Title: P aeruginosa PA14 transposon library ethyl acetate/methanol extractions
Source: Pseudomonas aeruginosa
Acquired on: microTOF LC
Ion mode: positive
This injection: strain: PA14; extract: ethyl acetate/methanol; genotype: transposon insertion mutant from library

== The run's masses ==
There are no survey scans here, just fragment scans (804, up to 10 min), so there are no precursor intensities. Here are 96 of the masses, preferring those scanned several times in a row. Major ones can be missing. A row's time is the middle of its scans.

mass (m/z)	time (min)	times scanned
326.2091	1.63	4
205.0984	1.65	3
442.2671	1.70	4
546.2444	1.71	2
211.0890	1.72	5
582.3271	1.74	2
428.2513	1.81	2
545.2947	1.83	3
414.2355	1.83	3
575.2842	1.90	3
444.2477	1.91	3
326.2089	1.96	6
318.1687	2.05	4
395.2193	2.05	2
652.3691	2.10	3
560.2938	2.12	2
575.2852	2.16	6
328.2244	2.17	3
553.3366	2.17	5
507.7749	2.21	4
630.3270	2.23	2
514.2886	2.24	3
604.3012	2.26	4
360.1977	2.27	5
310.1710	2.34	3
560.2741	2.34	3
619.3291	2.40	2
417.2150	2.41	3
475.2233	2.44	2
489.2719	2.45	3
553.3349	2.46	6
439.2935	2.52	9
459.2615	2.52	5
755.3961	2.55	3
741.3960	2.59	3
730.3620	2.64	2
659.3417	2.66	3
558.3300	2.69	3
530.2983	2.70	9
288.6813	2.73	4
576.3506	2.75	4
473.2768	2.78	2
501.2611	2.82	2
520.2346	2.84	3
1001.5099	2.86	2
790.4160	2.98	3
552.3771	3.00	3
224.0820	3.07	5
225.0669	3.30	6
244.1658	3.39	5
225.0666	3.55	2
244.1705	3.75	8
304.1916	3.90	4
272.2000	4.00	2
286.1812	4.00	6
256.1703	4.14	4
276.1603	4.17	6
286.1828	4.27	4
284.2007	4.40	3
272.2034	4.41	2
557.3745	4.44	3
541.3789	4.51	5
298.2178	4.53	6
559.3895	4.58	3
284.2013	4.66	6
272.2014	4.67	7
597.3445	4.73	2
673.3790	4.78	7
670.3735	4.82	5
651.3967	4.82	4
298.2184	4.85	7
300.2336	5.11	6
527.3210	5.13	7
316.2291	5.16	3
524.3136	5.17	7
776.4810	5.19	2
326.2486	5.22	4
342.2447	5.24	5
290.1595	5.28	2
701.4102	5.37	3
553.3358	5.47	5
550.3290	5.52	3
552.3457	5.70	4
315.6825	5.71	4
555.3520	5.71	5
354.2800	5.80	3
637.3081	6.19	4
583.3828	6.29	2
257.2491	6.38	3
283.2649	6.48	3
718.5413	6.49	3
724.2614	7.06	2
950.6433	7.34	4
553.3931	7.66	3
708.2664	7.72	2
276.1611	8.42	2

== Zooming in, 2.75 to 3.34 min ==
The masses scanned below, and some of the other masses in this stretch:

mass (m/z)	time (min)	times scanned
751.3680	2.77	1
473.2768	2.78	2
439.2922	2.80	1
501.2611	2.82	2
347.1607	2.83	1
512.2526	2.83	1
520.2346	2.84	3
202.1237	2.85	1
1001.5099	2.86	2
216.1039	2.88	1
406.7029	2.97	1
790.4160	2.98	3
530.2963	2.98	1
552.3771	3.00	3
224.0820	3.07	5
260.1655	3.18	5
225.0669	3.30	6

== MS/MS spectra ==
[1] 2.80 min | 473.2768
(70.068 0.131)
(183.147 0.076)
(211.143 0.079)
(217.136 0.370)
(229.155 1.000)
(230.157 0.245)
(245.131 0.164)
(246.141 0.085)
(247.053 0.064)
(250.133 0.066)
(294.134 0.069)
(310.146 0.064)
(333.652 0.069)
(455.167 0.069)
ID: Likely formula C25H36N4O5 ([M+H]+, ion C25H37N4O5+). Confidence 0.91. Class: Polypeptides. This scan alone may not settle the call.
Candidates for C25H36N4O5 [M+H]+, with the chance of each: CCC(C)C(NC(=O)C1CCCN1C(=O)C(Cc1ccccc1)NC(=O)C1CCCN1)C(=O)O (in silico) 17%; CC(C)CC(NC(=O)C1CCCN1C(=O)C(Cc1ccccc1)NC(=O)C1CCCN1)C(=O)O (in silico) 3%; none of these 80%

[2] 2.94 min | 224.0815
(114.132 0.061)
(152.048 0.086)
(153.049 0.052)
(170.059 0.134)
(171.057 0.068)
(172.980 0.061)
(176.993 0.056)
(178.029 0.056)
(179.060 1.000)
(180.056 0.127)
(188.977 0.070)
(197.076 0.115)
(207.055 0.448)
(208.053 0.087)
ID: Mass differences fit NH3 to 207.055, CH3NO to 179.060. [M+H]+ of C13H9N3O, probably phenazine-1-carboxamide, NC(=O)c1cccc2nc3ccccc3nc12. Confidence 0.85. Class: Diazanaphthalenes. This scan alone may not settle the call.
Candidates for C13H9N3O [M+H]+, with the chance of each: phenazine-1-carboxamide, NC(=O)c1cccc2nc3ccccc3nc12 85%; none of these 15%

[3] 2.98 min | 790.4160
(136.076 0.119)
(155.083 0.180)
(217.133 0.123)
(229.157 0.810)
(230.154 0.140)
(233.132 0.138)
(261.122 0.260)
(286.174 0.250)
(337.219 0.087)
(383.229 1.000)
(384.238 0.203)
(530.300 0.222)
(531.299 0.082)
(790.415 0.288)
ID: Tentatively CCC(C)C(NC(=O)C1CCCN1C(=O)CNC(=O)C1CCCN1C(=O)C(Cc1ccccc1)NC(=O)C1CCCN1C(=O)C(N)Cc1ccc(O)cc1)C(=O)O or a related isomer (C41H55N7O9, [M+H]+). This scan alone may not settle the call. Confidence 0.53.

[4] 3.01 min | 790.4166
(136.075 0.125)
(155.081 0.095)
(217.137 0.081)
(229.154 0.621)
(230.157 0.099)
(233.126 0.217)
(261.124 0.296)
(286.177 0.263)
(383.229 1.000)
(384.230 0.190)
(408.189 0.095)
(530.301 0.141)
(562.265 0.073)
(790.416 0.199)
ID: [M+H]+ of C41H55N7O9; probably CCC(C)C(NC(=O)C1CCCN1C(=O)CNC(=O)C1CCCN1C(=O)C(Cc1ccccc1)NC(=O)C1CCCN1C(=O)C(N)Cc1ccc(O)cc1)C(=O)O or a near isomer. Confidence 0.72.

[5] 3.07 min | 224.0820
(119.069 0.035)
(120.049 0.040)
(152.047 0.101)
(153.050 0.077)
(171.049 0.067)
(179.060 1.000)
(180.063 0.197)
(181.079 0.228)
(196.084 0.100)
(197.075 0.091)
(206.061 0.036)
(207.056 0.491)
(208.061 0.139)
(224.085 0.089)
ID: Mass differences fit NH3 to 207.056, CH3NO to 179.060. [M+H]+ of C13H9N3O, probably phenazine-1-carboxamide, NC(=O)c1cccc2nc3ccccc3nc12. Confidence 0.86. Class: Diazanaphthalenes. This scan alone may not settle the call.
Candidates for C13H9N3O [M+H]+, with the chance of each: phenazine-1-carboxamide, NC(=O)c1cccc2nc3ccccc3nc12 86%; none of these 14%

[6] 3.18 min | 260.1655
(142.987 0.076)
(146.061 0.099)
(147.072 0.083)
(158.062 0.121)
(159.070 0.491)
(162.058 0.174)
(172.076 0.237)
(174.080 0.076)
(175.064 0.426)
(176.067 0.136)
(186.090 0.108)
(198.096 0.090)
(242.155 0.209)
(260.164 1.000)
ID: Probably not a sample metabolite as such: calcium adduct ion, CaC15H26N+. Confidence 0.70.

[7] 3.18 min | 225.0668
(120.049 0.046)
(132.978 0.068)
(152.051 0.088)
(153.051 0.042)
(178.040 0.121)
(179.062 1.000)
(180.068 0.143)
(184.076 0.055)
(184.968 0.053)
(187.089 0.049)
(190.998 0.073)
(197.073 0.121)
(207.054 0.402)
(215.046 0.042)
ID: Mass differences fit H2O to 207.054, CO to 197.073, CH2O2 to 179.062. [M+H]+ of C13H8N2O2, probably phenazine-1-carboxylic acid, O=C(O)c1cccc2nc3ccccc3nc12. Confidence 0.89.
Candidates for C13H8N2O2 [M+H]+, with the chance of each: phenazine-1-carboxylic acid, O=C(O)c1cccc2nc3ccccc3nc12 89%; none of these 11%

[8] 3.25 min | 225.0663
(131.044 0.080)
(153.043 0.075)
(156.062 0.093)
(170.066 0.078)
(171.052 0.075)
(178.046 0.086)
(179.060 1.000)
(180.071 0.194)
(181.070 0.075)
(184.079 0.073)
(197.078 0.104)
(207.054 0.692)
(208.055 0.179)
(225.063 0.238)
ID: Mass differences fit H2O to 207.054, CH2O2 to 179.060. phenazine-1-carboxylic acid, O=C(O)c1cccc2nc3ccccc3nc12; C13H8N2O2, [M+H]+. No standard was run. This scan alone may not settle the call. Confidence 0.91.
Candidates for C13H8N2O2 [M+H]+, with the chance of each: phenazine-1-carboxylic acid, O=C(O)c1cccc2nc3ccccc3nc12 91%; none of these 9%

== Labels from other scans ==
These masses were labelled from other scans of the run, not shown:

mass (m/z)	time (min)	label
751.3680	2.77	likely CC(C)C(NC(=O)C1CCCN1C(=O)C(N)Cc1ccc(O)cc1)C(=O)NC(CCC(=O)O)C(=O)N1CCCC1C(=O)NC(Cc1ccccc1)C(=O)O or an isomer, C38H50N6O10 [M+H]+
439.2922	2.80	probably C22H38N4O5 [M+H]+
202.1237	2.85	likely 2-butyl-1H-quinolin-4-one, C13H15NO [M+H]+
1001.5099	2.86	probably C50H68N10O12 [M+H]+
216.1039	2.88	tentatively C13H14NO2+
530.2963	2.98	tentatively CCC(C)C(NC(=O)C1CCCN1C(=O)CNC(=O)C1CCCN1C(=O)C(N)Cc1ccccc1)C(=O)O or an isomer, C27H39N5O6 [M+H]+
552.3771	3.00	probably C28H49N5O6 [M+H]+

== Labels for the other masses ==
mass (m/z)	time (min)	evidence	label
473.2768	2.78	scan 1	probably C25H36N4O5 [M+H]+
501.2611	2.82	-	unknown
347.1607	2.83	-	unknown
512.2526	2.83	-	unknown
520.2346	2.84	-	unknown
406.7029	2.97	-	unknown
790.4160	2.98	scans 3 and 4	likely CCC(C)C(NC(=O)C1CCCN1C(=O)CNC(=O)C1CCCN1C(=O)C(Cc1ccccc1)NC(=O)C1CCCN1C(=O)C(N)Cc1ccc(O)cc1)C(=O)O or an isomer, C41H55N7O9 [M+H]+
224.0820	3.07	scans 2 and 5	likely phenazine-1-carboxamide, C13H9N3O [M+H]+
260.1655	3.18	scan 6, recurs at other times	probably a calcium adduct ion (perhaps background, or a peak's tail)
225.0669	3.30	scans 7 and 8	likely phenazine-1-carboxylic acid, C13H8N2O2 [M+H]+